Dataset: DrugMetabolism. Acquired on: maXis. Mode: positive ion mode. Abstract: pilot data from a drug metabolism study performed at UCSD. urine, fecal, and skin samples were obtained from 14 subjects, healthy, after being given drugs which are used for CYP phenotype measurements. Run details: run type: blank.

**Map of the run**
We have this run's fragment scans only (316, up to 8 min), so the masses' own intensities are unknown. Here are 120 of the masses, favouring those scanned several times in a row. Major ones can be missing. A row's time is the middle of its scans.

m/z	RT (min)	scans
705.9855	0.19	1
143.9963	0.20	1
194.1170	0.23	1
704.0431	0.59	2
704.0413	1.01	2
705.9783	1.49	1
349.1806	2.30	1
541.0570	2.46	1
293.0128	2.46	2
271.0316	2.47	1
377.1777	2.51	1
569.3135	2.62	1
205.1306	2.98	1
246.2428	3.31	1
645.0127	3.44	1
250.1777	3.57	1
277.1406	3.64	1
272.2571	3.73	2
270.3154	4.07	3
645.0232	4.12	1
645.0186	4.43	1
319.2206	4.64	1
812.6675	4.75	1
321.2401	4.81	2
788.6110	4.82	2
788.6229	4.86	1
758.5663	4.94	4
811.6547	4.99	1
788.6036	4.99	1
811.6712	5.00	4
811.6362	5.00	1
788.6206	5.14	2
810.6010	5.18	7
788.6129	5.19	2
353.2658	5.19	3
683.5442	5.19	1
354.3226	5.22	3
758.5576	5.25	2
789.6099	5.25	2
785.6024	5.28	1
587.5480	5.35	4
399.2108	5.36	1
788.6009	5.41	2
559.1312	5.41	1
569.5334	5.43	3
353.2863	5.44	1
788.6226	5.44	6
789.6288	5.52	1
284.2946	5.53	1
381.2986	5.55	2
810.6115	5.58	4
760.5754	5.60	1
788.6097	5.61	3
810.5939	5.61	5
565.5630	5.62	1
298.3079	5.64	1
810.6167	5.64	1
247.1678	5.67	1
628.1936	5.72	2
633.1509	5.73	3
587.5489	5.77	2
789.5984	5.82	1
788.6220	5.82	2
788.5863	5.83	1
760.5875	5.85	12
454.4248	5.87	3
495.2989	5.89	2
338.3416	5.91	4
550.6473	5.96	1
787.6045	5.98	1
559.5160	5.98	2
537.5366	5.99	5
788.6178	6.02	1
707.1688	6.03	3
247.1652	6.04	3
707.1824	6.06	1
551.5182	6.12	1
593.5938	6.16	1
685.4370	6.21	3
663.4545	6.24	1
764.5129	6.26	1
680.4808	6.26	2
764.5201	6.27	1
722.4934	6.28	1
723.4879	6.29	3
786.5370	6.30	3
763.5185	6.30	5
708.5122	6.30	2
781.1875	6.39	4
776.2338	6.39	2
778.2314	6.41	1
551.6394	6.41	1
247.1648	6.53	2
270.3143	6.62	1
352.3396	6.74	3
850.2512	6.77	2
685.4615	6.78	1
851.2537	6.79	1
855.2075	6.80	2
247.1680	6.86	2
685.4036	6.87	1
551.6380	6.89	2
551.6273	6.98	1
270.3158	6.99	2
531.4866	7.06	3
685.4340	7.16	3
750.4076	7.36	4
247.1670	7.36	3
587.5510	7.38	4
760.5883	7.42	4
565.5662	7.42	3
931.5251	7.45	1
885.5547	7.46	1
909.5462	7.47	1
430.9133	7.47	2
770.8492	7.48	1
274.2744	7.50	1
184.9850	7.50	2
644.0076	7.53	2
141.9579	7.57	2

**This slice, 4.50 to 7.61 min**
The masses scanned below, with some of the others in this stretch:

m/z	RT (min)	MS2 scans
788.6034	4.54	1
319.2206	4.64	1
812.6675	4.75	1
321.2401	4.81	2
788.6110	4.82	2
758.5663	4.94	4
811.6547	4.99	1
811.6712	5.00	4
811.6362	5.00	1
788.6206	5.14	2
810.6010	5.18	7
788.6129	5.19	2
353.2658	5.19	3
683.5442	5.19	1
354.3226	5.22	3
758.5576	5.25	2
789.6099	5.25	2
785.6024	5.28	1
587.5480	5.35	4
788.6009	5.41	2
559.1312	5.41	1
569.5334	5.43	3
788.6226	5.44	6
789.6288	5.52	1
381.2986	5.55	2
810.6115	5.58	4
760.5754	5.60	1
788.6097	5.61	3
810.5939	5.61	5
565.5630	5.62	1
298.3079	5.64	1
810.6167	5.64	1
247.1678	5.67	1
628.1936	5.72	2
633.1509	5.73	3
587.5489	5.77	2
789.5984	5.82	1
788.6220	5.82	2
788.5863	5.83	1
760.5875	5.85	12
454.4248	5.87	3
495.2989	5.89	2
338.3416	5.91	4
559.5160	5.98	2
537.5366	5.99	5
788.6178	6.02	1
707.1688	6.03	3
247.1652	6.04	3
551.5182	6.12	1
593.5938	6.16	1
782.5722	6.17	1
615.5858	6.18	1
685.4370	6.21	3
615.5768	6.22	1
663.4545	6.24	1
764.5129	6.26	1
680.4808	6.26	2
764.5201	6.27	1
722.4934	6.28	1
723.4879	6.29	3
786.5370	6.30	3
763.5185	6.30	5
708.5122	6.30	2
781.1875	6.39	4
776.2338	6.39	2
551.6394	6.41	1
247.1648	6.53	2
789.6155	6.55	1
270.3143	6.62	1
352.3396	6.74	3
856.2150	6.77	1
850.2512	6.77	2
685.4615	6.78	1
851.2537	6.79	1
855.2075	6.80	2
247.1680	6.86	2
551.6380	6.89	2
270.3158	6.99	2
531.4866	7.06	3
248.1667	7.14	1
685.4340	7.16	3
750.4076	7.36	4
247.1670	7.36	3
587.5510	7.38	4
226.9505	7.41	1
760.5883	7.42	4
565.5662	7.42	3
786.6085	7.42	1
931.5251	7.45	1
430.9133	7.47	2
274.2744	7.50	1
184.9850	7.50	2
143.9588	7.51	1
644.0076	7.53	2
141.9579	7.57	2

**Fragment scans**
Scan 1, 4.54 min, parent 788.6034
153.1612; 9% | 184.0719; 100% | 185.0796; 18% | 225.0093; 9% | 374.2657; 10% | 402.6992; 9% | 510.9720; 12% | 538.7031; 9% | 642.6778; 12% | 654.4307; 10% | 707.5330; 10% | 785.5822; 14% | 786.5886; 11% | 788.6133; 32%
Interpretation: Tentative composition C44H85NO8P+. The selected precursor is its M+2 isotope peak.

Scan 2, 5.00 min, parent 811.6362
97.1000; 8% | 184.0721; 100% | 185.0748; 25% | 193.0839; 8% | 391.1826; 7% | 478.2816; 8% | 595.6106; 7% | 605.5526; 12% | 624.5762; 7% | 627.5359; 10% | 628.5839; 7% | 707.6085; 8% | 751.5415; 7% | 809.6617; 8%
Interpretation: Tentative composition C46H88N2O7P+. Another ion of the same compound would help confirm this.
Peak assignments: 97.1000 C7H13+; 184.0721 C5H15NO4P+; 193.0839 C11H13O3+; 627.5359 C41H71O4+

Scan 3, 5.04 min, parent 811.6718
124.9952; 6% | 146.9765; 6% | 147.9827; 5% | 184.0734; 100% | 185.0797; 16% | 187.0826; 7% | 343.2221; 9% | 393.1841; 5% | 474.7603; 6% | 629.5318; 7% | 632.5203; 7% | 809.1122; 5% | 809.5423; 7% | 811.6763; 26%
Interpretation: Likely the lipid SM 42:3;O2 (C47H91N2O6P, [M+H]+).
Peak assignments: 187.0826 C4H16N2O4P+; 629.5318 C36H74N2O4P+

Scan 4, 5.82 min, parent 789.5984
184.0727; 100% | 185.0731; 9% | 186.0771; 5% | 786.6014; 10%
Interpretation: Ion C46H82N2O6P+, likely [M+H]+ of C46H81N2O6P; structure open. Likely class: Sphingolipids.
Peak assignments: 184.0727 C5H15NO4P+

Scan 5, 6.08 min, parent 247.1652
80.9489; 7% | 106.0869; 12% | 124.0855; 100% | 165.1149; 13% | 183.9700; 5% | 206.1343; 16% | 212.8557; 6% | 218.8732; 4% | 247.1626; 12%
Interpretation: Tentative composition C12H19N6+. This scan alone may not settle the call.
Peak assignments: 124.0855 C6H10N3+; 247.1626 precursor

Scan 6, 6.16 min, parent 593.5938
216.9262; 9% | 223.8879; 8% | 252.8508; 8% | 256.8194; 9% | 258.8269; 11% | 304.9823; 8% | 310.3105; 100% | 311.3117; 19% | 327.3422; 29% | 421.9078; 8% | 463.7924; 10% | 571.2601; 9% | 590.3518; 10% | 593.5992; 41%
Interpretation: Tentative composition C38H77N2O2+.
Structure candidates for C38H76N2O2 [M+H]+, most likely first: CCCCCCCCCCCCCCCCCC(=O)NCCNC(=O)CCCCCCCCCCCCCCCCC 44%; CC(C)CCCCCCCCCCCCCCC(=O)NCCNC(=O)CCCCCCCCCCCCCCC(C)C 4%; something else 52%
Peak assignments: 310.3105 C20H40NO+; 593.5992 precursor

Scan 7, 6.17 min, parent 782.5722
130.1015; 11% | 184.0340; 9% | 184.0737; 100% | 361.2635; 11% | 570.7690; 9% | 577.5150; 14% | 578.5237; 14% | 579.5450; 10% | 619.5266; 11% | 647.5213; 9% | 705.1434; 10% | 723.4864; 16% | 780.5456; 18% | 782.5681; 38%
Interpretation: Tentatively the lipid PC 36:4 (C44H80NO8P, [M+H]+).
Peak assignments: 577.5150 C37H69O4+; 579.5450 C41H71O+; 619.5266 C39H71O5+; 723.4864 C41H72O8P+; 782.5681 precursor

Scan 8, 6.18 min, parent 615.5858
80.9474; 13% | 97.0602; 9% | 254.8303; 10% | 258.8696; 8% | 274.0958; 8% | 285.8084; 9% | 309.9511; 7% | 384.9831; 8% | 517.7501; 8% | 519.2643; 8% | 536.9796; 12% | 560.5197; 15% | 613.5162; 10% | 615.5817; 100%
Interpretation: Tentative composition C38H76N2NaO2+. Another ion of the same compound would help confirm this.

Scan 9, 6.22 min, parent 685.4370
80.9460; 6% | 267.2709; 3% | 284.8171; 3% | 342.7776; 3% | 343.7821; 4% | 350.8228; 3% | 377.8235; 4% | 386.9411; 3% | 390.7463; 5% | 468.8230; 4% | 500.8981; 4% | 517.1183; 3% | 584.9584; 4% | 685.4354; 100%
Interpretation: Ion formula C42H63NaO4P+; adduct and structure open. Another ion of the same compound would help confirm this.

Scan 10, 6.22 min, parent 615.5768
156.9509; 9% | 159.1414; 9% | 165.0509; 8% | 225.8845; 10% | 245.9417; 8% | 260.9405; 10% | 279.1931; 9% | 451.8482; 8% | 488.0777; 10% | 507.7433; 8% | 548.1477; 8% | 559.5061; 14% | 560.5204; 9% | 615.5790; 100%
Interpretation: Ion formula C38H76N2NaO2+; adduct and structure open. Another ion of the same compound would help confirm this.

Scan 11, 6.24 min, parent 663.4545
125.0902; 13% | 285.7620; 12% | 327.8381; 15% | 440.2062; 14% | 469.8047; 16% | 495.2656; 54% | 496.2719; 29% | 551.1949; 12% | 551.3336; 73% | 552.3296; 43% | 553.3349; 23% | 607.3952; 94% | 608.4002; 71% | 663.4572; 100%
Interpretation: Tentatively Tris(2,4-di-tert-butylphenyl)phosphate, CC(C)(C)c1ccc(OP(=O)(Oc2ccc(C(C)(C)C)cc2C(C)(C)C)Oc2ccc(C(C)(C)C)cc2C(C)(C)C)c(C(C)(C)C)c1 (C42H63O4P, [M+H]+).

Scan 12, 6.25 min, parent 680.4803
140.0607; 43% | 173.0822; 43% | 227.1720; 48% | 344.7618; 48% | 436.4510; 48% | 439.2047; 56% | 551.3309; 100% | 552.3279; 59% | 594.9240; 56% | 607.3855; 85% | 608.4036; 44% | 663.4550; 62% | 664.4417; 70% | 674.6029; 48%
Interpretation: Elutes with scan 11, and the two masses fit one molecule, C42H63O4P, as [M+H]+ there and [M+NH4]+ here. The ion is then C42H67NO4P+.

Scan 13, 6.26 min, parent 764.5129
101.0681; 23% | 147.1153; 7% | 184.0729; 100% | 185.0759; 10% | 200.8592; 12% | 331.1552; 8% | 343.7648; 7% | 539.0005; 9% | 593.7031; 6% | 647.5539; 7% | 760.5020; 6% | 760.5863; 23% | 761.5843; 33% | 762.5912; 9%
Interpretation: Tentative composition C43H75NO8P+. This scan alone may not settle the call.

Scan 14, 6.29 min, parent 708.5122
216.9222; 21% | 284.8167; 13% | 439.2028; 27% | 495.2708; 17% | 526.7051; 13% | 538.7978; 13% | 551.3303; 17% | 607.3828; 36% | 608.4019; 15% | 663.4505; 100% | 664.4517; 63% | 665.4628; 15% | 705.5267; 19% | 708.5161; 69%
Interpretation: Tentative composition C37H75NO9P+. This scan alone may not settle the call.
Peak assignments: 439.2028 C19H36O9P+; 495.2708 C23H44O9P+; 551.3303 C27H52O9P+; 663.4505 C35H68O9P+; 664.4517 C34H67NO9P+; 708.5161 precursor

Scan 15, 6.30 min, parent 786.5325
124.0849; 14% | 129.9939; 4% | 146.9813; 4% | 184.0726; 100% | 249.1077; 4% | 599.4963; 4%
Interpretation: Ion C42H77NO10P+, likely [M+H]+ of C42H76NO10P; structure open. This scan alone may not settle the call.
Peak assignments: 184.0726 C5H15NO4P+

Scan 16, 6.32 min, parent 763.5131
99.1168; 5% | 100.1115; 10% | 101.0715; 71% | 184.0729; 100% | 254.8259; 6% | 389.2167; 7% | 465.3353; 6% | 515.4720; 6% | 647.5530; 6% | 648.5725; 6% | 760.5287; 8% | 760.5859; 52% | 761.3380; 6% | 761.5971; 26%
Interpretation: Low-mass fragments fit 101.0715 C4H9N2O+, 100.1115 C6H14N+, 99.1168 C7H15+.

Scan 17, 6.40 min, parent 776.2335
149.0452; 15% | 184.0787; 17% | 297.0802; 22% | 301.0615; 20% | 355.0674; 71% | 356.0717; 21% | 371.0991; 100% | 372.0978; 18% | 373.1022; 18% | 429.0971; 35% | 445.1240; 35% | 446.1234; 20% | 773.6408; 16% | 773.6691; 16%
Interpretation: Likely siloxane background ion. This scan alone may not settle the call.

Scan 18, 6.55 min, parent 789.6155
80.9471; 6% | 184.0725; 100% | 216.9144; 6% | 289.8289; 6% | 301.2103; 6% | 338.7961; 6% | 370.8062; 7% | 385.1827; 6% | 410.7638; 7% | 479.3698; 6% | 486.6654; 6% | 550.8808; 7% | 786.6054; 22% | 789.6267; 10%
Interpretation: Tentative composition C43H86N2O8P+.
Peak assignments: 184.0725 C5H15NO4P+; 301.2103 C15H29N2O4+

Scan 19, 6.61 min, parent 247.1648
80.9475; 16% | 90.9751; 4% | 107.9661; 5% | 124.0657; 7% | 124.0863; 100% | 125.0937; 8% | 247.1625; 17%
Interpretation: Tentative composition C12H19N6+. This scan alone may not settle the call.
Peak assignments: 124.0863 C6H10N3+

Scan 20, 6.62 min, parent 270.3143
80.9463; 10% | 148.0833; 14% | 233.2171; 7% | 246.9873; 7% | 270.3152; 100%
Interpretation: Tentative composition C18H40N+. This scan alone may not settle the call.

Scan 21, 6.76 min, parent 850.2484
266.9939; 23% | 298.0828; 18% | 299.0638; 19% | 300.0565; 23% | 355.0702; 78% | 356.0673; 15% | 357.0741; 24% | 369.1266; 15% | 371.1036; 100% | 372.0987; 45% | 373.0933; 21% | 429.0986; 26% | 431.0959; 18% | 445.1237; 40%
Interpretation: Likely siloxane background ion. This scan alone may not settle the call.

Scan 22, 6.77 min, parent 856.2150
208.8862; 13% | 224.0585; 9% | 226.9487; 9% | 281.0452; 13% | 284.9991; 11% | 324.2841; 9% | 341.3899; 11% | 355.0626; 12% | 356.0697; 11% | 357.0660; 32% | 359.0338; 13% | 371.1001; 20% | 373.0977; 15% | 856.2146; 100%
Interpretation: Tentative composition C42H40NaO18+. The selected precursor is its M+1 isotope peak.

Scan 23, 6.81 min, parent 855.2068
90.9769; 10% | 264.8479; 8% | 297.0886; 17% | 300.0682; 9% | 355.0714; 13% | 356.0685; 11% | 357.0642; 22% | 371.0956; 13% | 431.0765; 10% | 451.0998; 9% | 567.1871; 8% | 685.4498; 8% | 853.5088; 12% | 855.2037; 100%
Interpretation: Tentative composition C42H40NaO18+. This scan alone may not settle the call.
Peak assignments: 90.9769 C3NaO2+; 855.2037 precursor

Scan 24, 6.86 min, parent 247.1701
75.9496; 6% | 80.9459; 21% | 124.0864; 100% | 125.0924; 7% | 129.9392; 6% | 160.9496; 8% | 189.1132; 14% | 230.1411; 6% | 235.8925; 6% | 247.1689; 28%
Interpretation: Tentative composition C16H23O2+. This scan alone may not settle the call.

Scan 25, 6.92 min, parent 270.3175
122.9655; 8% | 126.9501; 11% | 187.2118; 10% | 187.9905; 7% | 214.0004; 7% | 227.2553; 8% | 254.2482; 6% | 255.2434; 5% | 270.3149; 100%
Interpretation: Ion formula C18H40N+; adduct and structure open. This scan alone may not settle the call.

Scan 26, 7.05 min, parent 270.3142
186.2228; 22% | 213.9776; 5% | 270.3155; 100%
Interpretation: Ion formula C18H40N+; adduct and structure open. This scan alone may not settle the call.

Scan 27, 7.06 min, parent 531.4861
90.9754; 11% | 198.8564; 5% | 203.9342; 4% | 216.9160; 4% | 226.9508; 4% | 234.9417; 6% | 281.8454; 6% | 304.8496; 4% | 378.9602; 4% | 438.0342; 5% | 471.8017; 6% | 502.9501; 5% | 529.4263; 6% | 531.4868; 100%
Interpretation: Ion formula C32H64N2NaO2+; adduct and structure open. Another ion of the same compound would help confirm this.

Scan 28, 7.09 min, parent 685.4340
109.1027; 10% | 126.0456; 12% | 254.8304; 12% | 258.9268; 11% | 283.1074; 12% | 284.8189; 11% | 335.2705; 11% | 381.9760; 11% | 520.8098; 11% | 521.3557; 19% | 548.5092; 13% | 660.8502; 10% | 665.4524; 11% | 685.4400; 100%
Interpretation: Ion formula C42H63NaO4P+; adduct and structure open. Another ion of the same compound would help confirm this.

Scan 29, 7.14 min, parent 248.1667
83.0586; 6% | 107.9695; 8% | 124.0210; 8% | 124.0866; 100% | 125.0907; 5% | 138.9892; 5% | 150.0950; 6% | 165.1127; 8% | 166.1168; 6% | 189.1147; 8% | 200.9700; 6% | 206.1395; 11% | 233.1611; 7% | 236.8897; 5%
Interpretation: Ranked ion formulas (unconfirmed): C15H22NO2+ 0.22.

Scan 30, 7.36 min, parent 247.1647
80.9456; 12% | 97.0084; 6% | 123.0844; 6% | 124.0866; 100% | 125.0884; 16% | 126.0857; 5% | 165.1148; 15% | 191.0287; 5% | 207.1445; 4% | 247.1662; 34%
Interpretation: Tentative composition C12H19N6+. This scan alone may not settle the call.
Peak assignments: 124.0866 C6H10N3+; 247.1662 precursor

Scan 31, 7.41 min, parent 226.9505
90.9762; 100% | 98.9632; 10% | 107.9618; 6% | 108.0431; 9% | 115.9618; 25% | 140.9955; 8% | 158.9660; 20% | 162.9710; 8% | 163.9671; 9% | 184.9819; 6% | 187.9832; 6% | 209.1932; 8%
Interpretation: Likely salt cluster ion. This scan alone may not settle the call.

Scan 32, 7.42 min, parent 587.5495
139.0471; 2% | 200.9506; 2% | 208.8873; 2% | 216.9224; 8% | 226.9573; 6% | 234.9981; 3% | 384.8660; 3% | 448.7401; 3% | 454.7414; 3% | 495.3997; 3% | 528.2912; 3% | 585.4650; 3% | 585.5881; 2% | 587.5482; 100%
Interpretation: Ion formula C36H72N2NaO2+; adduct and structure open. Another ion of the same compound would help confirm this.

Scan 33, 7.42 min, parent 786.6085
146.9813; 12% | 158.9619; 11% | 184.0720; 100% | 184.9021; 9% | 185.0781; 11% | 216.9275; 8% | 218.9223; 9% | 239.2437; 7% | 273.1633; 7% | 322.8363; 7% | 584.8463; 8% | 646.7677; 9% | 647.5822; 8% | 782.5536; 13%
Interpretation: Tentative composition C44H85NO8P+. Likely class: Glycerophospholipids. This scan alone may not settle the call.
Peak assignments: 184.0720 C5H15NO4P+; 273.1633 C21H21+

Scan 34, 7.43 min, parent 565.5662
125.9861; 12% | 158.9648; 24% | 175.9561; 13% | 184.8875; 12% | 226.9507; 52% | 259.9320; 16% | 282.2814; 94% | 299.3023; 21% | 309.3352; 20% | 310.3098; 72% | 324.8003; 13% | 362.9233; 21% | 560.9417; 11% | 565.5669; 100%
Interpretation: Tentative composition C36H73N2O2+.

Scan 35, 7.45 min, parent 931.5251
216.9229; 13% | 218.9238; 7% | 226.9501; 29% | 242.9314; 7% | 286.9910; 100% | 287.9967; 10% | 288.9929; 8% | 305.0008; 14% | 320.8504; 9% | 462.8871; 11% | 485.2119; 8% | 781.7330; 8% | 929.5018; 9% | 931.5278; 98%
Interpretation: Tentatively the lipid PI 40:7 (C49H81O13P, [M+Na]+). This scan alone may not settle the call.

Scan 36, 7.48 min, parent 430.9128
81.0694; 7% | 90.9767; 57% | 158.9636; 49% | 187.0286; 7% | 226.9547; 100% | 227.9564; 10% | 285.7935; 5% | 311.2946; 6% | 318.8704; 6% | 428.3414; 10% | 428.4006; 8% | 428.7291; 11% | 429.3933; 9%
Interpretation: Likely salt cluster ion.

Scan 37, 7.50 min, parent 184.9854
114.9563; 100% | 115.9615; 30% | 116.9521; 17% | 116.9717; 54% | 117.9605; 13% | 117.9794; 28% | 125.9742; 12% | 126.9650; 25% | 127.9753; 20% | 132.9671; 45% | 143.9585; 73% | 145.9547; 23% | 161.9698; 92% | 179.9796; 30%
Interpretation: Likely inorganic or metal-containing ion.

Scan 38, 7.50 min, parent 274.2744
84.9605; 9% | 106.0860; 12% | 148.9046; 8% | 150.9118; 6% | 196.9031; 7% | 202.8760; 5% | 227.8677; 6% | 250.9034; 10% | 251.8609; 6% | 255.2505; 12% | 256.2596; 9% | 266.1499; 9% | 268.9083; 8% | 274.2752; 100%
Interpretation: Tentative composition C16H36NO2+.

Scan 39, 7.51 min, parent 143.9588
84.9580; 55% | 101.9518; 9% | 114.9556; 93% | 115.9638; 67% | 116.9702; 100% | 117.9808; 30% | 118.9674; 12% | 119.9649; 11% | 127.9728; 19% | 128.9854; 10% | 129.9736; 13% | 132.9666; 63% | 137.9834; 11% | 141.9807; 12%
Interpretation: Likely inorganic or metal-containing ion.

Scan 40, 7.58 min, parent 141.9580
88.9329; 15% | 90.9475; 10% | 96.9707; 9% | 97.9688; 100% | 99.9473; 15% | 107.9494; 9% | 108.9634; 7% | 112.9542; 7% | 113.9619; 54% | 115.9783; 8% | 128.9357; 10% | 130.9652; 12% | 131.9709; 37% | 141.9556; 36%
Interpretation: Likely inorganic or metal-containing ion.

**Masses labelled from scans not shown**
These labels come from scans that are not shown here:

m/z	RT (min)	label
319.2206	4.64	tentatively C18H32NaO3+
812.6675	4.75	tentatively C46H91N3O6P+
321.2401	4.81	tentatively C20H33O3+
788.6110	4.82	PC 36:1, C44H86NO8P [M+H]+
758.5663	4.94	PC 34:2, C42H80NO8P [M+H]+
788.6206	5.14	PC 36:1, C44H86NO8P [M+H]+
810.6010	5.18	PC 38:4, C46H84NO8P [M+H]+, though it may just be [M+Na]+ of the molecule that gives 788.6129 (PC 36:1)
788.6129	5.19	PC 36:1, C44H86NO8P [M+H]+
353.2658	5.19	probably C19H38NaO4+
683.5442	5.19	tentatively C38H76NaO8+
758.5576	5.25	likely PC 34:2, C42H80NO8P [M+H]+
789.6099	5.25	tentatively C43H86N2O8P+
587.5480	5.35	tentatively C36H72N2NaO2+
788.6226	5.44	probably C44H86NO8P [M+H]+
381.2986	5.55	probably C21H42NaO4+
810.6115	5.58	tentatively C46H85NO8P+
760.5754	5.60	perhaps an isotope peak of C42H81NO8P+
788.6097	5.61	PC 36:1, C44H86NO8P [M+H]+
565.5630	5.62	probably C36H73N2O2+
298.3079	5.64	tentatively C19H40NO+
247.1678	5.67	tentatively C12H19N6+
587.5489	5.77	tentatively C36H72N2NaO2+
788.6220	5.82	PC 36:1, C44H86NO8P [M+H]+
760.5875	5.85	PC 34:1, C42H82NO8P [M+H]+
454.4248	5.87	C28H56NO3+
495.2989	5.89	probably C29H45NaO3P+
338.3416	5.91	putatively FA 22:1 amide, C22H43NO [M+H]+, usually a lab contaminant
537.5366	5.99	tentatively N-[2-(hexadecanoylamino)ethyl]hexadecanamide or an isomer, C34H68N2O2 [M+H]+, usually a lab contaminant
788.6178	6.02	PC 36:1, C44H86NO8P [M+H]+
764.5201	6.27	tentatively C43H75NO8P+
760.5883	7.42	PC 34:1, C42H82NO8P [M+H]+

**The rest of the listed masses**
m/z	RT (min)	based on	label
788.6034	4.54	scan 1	perhaps an isotope peak of C44H85NO8P+
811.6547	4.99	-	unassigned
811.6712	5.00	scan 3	likely SM 42:3;O2, C47H91N2O6P [M+H]+
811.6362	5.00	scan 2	tentatively C46H88N2O7P+
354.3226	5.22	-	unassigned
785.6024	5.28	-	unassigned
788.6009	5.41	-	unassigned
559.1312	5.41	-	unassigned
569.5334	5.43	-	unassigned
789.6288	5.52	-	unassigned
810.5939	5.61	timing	probably [M+Na]+ of the molecule that gives 788.6097 (PC 36:1)
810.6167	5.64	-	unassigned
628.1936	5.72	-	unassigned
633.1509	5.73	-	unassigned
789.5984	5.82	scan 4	probably C46H81N2O6P [M+H]+
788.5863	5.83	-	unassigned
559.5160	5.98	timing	probably [M+Na]+ of the molecule that gives 537.5366 (tentatively N-[2-(hexadecanoylamino)ethyl]hexadecanamide or an isomer), usually a lab contaminant
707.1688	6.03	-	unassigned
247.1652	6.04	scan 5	tentatively C12H19N6+
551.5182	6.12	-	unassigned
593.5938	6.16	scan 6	tentatively C38H77N2O2+
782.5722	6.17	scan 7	tentatively PC 36:4, C44H80NO8P [M+H]+
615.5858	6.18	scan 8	tentatively C38H76N2NaO2+
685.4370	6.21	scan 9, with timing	probably [M+Na]+ of the molecule that gives 663.4545 (tentatively Tris(2,4-di-tert-butylphenyl)phosphate), usually a lab contaminant
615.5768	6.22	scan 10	probably C38H76N2NaO2+
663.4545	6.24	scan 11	tentatively Tris(2,4-di-tert-butylphenyl)phosphate, C42H63O4P [M+H]+, usually a lab contaminant
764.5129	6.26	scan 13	tentatively C43H75NO8P+
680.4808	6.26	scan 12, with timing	probably [M+NH4]+ of the molecule that gives 663.4545 (tentatively Tris(2,4-di-tert-butylphenyl)phosphate), usually a lab contaminant
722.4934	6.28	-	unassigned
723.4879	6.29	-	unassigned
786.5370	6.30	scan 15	probably C42H76NO10P [M+H]+
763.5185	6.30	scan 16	unassigned
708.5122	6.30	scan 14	tentatively C37H75NO9P+
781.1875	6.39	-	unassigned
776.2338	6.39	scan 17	probably a siloxane background ion
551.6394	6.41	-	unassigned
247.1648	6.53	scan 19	tentatively C12H19N6+
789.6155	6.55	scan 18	tentatively C43H86N2O8P+
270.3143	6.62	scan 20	tentatively C18H40N+
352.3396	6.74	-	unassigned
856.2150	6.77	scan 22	perhaps an isotope peak of C42H40NaO18+
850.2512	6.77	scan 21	probably a siloxane background ion
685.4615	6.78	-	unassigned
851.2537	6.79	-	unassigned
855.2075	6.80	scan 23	tentatively C42H40NaO18+
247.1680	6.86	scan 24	tentatively C16H23O2+
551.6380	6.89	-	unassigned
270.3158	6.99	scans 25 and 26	probably C18H40N+
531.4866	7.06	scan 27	probably C32H64N2NaO2+
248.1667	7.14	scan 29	unassigned
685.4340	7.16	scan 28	probably C42H63NaO4P+
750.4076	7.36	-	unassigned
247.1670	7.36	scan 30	tentatively C12H19N6+
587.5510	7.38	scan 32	probably C36H72N2NaO2+
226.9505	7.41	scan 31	probably a salt cluster ion
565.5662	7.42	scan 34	tentatively C36H73N2O2+
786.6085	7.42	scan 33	tentatively C44H85NO8P+
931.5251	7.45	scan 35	tentatively PI 40:7, C49H81O13P [M+Na]+
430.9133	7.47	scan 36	probably a salt cluster ion
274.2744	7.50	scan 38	tentatively C16H36NO2+
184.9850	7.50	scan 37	probably an inorganic or metal-containing ion
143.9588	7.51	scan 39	probably an inorganic or metal-containing ion
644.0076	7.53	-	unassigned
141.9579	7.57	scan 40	probably an inorganic or metal-containing ion

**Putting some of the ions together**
- At 5.61 min, 2 masses probably come from one molecule, PC 36:1 (C44H86NO8P): 788.6097 [M+H]+ and 810.5939 [M+Na]+.
- At 5.99 min, 2 masses probably come from one molecule, tentatively N-[2-(hexadecanoylamino)ethyl]hexadecanamide or an isomer (C34H68N2O2), usually a lab contaminant: 537.5366 [M+H]+ and 559.5160 [M+Na]+.
- At 6.24 min, 3 masses probably come from one molecule, tentatively Tris(2,4-di-tert-butylphenyl)phosphate (C42H63O4P), usually a lab contaminant: 663.4545 [M+H]+, 685.4370 [M+Na]+ and 680.4808 [M+NH4]+.